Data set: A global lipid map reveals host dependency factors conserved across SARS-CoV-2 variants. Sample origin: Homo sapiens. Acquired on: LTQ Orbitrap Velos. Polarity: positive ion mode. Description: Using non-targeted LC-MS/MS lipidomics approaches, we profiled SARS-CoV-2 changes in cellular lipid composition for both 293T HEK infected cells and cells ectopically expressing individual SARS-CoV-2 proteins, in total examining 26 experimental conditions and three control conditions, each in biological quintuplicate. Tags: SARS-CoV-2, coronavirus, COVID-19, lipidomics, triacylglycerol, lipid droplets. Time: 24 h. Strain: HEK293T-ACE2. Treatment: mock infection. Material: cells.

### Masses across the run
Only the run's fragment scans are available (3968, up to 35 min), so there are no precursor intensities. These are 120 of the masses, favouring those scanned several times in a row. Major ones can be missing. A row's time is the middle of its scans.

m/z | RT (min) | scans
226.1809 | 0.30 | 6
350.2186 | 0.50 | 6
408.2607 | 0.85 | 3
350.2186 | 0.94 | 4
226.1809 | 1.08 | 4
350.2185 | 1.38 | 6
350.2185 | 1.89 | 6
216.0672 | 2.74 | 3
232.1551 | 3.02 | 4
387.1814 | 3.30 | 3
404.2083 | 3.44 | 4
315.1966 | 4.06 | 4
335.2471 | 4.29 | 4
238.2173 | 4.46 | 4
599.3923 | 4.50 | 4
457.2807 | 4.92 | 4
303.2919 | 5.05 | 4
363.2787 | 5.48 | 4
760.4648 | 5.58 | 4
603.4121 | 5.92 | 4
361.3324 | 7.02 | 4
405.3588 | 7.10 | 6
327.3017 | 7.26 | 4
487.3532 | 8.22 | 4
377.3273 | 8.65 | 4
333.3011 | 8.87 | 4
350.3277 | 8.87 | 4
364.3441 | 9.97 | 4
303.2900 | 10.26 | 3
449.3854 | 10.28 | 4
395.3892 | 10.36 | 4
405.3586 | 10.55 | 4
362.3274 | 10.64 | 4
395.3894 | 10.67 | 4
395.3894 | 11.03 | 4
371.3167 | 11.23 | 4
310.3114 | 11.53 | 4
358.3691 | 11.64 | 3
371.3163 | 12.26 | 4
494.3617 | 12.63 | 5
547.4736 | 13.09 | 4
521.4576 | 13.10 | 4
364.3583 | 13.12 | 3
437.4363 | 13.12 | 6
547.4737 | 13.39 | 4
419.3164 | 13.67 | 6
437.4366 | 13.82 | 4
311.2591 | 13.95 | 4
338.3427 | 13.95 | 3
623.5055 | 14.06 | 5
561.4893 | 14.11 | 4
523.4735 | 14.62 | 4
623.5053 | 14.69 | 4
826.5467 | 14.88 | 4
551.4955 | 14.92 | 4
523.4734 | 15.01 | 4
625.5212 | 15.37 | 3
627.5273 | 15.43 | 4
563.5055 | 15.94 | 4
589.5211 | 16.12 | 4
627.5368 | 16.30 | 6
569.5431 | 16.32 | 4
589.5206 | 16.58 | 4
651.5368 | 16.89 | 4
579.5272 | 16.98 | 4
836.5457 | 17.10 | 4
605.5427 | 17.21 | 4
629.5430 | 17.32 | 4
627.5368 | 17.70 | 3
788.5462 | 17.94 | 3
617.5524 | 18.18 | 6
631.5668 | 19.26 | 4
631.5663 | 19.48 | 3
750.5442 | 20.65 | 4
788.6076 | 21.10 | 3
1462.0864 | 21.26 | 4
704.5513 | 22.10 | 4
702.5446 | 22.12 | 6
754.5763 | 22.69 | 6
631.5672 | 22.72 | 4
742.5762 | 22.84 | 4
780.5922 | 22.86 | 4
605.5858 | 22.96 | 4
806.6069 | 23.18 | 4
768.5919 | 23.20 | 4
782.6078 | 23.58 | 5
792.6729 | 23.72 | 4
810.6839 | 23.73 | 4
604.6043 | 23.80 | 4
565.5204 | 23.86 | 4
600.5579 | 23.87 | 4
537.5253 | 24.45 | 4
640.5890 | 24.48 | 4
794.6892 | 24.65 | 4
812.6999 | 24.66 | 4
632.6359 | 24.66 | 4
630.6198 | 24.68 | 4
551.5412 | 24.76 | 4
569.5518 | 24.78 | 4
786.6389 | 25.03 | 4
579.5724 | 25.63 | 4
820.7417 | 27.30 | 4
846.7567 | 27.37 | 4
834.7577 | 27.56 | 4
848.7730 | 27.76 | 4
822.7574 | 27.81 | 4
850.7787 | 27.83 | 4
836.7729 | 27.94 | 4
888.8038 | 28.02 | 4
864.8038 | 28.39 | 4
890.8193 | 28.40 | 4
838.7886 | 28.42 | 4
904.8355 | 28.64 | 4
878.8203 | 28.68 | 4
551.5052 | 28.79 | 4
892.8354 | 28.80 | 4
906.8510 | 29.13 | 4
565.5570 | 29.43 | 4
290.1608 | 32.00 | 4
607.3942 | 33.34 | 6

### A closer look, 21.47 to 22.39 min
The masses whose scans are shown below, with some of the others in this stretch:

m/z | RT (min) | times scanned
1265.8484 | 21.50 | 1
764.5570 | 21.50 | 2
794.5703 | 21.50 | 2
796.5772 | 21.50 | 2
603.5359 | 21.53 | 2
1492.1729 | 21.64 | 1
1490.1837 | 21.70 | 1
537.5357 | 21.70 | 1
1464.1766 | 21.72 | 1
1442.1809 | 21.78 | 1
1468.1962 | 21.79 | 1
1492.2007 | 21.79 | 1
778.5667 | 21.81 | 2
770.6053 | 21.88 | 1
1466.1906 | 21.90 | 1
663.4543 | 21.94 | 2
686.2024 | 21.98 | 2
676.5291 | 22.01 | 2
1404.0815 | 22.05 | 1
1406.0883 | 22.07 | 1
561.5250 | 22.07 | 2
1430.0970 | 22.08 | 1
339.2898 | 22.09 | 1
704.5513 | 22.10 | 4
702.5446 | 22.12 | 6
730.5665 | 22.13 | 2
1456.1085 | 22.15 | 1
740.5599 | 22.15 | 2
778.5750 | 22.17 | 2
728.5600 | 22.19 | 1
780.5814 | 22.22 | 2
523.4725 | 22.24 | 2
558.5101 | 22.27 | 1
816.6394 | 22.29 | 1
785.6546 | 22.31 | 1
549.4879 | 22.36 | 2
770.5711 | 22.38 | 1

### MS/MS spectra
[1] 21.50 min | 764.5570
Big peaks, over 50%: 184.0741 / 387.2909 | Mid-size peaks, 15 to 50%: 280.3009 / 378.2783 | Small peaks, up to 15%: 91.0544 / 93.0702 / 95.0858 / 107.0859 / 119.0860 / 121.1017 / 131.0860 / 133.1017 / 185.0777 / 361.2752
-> Level 3: PC O-36:6 | C44H78NO7P | [M+H]+.
Annotated peaks: 387.2909: C25H39O3+; 378.2783: C19H41NO4P+; 361.2752: C23H37O3+; 280.3009: C19H38N+; 184.0741: C5H15NO4P+; 133.1017: C10H13+; 131.0860: C10H11+; 121.1017: C9H13+; 119.0860: C9H11+; 107.0859: C8H11+; 95.0858: C7H11+; 93.0702: C7H9+; 91.0544: C7H7+

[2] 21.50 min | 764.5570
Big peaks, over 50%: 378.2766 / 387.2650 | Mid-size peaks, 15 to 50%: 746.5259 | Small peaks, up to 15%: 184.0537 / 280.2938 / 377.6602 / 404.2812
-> Composition C44H79NO7P+; not identified further. Likely class: Glycerophospholipids. A better scan would help confirm this.
Annotated peaks: 746.5259: C44H75O7P+•; 404.2812: C24H38NO4+; 378.2766: C19H41NO4P+

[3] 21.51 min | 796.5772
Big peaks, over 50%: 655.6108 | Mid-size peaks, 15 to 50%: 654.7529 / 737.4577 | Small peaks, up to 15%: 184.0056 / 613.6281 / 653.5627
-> Best ion formula, uncertain: C45H81NO8P+. What was isolated is the M+2 isotope of that ion.

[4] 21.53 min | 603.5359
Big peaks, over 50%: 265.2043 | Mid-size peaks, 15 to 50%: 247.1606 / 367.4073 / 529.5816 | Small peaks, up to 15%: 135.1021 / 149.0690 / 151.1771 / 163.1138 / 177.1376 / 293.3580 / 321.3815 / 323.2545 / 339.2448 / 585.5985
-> Composition C39H71O4+; not identified further. A better scan would help confirm this. Some main peaks are unassigned, so the spectrum may be mixed.

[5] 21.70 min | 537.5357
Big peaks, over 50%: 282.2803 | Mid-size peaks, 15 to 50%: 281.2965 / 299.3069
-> [M+H]+ of C34H68N2O2; probably N-[2-(hexadecanoylamino)ethyl]hexadecanamide, CCCCCCCCCCCCCCCC(=O)NCCNC(=O)CCCCCCCCCCCCCCC or a near isomer. Likely class: Fatty Acyls.
Annotated peaks: 299.3069: C18H39N2O+; 282.2803: C18H36NO+; 281.2965: C18H37N2+

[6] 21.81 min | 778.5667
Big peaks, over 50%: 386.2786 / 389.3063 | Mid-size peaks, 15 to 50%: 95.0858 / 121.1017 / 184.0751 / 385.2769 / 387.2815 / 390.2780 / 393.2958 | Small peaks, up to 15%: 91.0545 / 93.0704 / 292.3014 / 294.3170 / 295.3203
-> Best ion formula, uncertain: C45H79NO7P+. What was isolated is the M+2 isotope of that ion.

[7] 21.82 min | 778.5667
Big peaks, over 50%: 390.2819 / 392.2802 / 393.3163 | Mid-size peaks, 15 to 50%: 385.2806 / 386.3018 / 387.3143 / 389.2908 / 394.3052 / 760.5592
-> Best ion formula, uncertain: C45H79NO7P+. What was isolated is the M+2 isotope of that ion.

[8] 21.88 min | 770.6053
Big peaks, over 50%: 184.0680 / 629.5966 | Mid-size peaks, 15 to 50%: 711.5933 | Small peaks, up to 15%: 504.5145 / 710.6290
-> Best ion formula, uncertain: C44H85NO7P+.

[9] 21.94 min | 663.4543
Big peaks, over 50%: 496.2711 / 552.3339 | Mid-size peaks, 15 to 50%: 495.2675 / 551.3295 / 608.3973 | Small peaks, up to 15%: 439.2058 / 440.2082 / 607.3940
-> Likely Tris(2,4-di-tert-butylphenyl)phosphate, CC(C)(C)c1ccc(OP(=O)(Oc2ccc(C(C)(C)C)cc2C(C)(C)C)Oc2ccc(C(C)(C)C)cc2C(C)(C)C)c(C(C)(C)C)c1 (C42H63O4P, [M+H]+).

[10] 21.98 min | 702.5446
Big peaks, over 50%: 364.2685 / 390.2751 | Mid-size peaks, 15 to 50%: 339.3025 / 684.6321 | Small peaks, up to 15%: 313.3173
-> Best ion formula, uncertain: C39H77NO7P+. A better scan would help confirm this.

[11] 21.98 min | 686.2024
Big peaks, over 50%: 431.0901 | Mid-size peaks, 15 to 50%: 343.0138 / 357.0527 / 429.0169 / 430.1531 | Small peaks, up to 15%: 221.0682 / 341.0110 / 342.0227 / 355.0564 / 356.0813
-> Likely siloxane background ion. A better scan would help confirm this.

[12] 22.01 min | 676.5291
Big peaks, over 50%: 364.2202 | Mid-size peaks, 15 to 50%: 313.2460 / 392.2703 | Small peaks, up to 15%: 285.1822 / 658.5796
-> Composition C37H75NO7P+; not identified further. A better scan would help confirm this.

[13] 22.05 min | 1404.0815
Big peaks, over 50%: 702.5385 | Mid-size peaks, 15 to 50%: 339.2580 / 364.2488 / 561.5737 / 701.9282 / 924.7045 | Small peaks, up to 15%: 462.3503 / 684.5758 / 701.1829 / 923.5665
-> Best ion formula, uncertain: C78H153N2O14P2+. This ion alone may not settle the call. Some main peaks are unassigned, so the spectrum may be mixed.

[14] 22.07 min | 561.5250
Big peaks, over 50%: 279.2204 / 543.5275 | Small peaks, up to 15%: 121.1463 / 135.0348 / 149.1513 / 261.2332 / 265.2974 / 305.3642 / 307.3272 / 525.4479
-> Best ion formula, uncertain: C37H69O3+. A better scan would help confirm this. Some main peaks are unassigned, so the spectrum may be mixed.

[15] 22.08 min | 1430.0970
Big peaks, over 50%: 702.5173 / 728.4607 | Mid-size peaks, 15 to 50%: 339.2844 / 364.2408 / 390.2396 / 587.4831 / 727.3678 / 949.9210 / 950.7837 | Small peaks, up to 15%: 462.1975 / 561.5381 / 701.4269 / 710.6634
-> Composition C78H156N2NaO14P2+; not identified further. This ion alone may not settle the call. Some main peaks are unassigned, so the spectrum may be mixed.

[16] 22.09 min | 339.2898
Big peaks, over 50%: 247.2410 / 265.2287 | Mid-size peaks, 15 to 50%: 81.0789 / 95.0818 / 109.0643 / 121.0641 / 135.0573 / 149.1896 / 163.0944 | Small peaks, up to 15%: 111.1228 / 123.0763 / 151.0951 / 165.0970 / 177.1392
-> Composition C21H39O3+; not identified further. A better scan would help confirm this. Some main peaks are unassigned, so the spectrum may be mixed.

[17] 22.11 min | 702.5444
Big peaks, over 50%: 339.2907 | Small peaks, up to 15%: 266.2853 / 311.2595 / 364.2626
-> Composition C39H77NO7P+; not identified further. Likely class: Glycerophospholipids.
Annotated peaks: 364.2626: C18H39NO4P+; 339.2907: C21H39O3+; 311.2595: C19H35O3+; 266.2853: C18H36N+

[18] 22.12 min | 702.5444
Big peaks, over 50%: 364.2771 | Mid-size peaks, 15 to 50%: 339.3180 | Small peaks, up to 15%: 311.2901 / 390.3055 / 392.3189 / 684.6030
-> C39H77NO7P+; most likely C39H76NO7P as [M+H]+. No structure assigned. A better scan would help confirm this.
Annotated peaks: 392.3189: C24H42NO3+

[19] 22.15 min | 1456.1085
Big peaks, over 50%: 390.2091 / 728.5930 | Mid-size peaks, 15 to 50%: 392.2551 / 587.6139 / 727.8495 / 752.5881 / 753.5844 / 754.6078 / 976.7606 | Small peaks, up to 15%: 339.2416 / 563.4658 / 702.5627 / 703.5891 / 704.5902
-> Best ion formula, uncertain: C82H157N2O14P2+. This ion alone may not settle the call. Some main peaks are unassigned, so the spectrum may be mixed.

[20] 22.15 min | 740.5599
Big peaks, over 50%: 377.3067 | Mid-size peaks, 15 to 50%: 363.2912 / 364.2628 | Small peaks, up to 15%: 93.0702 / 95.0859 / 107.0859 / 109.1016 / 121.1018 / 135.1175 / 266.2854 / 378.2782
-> Composition C42H79NO7P+; not identified further.
Annotated peaks: 377.3067: C24H41O3+; 364.2628: C18H39NO4P+; 363.2912: C23H39O3+; 266.2854: C18H36N+; 135.1175: C10H15+; 121.1018: C9H13+; 109.1016: C8H13+; 107.0859: C8H11+; 95.0859: C7H11+; 93.0702: C7H9+

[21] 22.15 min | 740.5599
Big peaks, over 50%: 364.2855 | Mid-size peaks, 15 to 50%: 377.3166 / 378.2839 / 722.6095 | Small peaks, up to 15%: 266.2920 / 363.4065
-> Composition C42H79NO7P+; not identified further. A better scan would help confirm this.

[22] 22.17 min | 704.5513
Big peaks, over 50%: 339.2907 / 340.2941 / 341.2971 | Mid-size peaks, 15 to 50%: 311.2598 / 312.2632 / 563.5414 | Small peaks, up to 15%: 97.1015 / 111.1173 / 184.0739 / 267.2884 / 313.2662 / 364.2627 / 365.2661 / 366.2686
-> Small ions: 111.1173 C8H15+, 97.1015 C7H13+. No formula scored well. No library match.

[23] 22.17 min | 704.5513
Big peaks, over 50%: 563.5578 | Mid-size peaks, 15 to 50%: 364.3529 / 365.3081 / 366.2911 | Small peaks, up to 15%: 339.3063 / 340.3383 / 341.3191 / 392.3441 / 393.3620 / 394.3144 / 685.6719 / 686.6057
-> Best ion formula, uncertain: C39H77NO7P+. What was isolated is the M+2 isotope of that ion.

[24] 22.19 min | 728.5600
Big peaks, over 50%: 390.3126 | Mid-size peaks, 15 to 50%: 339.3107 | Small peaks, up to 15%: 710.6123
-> Best ion formula, uncertain: C41H79NO7P+. Likely class: Glycerophospholipids. A better scan would help confirm this.
Annotated peaks: 390.3126: C25H42O3+•

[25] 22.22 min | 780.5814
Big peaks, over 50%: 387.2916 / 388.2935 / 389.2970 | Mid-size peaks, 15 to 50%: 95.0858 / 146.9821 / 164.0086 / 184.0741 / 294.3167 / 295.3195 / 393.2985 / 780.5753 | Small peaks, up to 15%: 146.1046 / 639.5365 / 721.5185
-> Small ions: 95.0858 C7H11+. No formula scored well. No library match.

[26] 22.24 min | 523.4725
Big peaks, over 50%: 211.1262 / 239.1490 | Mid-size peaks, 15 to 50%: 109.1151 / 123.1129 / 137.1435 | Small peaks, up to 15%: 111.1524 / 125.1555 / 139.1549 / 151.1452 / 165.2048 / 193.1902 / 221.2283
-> Composition C33H63O4+; not identified further. A better scan would help confirm this. Some main peaks are unassigned, so the spectrum may be mixed.

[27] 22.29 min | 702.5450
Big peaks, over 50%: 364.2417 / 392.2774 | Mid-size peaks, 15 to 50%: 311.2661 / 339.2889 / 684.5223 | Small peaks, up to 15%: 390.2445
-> Composition C39H77NO7P+; not identified further. A better scan would help confirm this.

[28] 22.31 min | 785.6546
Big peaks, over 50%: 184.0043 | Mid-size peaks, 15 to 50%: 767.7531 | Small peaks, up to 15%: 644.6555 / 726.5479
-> Best ion formula, uncertain: C45H90N2O6P+.

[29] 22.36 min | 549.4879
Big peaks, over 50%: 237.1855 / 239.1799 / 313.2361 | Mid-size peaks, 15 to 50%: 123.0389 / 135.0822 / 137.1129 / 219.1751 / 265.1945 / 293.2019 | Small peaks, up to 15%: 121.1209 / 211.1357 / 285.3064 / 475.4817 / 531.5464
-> Composition C35H65O4+; not identified further. A better scan would help confirm this.

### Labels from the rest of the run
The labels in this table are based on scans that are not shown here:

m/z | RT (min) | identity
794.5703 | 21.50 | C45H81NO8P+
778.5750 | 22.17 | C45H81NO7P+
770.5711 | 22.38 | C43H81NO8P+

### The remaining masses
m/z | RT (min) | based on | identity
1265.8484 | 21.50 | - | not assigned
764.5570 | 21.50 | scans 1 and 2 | PC O-36:6, C44H78NO7P [M+H]+
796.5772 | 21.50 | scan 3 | perhaps an isotope peak of C45H81NO8P+
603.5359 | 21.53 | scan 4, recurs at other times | probably C39H71O4+ (the spectrum may be mixed) (perhaps background, or a peak's tail)
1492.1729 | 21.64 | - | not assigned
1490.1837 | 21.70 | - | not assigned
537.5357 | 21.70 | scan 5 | likely N-[2-(hexadecanoylamino)ethyl]hexadecanamide or an isomer, C34H68N2O2 [M+H]+, usually a lab contaminant
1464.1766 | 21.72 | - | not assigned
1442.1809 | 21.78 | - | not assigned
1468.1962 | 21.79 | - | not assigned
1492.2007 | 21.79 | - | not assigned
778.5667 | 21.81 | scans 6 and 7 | perhaps an isotope peak of C45H79NO7P+
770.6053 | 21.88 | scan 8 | tentatively C44H85NO7P+
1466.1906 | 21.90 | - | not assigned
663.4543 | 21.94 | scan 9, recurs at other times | likely Tris(2,4-di-tert-butylphenyl)phosphate, C42H63O4P [M+H]+, usually a lab contaminant (perhaps background, or a peak's tail)
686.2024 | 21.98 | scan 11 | probably a siloxane background ion
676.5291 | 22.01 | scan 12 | probably C37H75NO7P+
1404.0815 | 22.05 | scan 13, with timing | probably [2M+H]+ of the molecule that gives 702.5446 (C39H76NO7P)
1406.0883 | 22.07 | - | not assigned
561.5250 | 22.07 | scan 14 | tentatively C37H69O3+ (the spectrum may be mixed)
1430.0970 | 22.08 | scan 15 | probably C78H156N2NaO14P2+ (the spectrum may be mixed)
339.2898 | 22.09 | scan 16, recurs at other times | probably C21H39O3+ (the spectrum may be mixed) (perhaps background, or a peak's tail)
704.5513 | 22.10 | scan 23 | perhaps an isotope peak of C39H77NO7P+
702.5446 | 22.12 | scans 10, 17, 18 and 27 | probably C39H76NO7P [M+H]+
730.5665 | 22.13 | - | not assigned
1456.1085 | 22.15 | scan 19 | tentatively C82H157N2O14P2+ (the spectrum may be mixed)
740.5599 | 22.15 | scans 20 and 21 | C42H79NO7P+
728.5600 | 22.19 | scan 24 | tentatively C41H79NO7P+
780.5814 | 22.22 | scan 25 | not assigned
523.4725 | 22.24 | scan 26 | probably C33H63O4+ (the spectrum may be mixed)
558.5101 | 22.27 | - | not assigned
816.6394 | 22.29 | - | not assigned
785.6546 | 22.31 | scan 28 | tentatively C45H90N2O6P+
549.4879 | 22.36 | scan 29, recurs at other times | probably C35H65O4+ (perhaps background, or a peak's tail)

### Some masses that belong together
- At 22.12 min, 2 masses probably come from one molecule, C39H76NO7P: 702.5446 [M+H]+ and 1404.0815 [2M+H]+.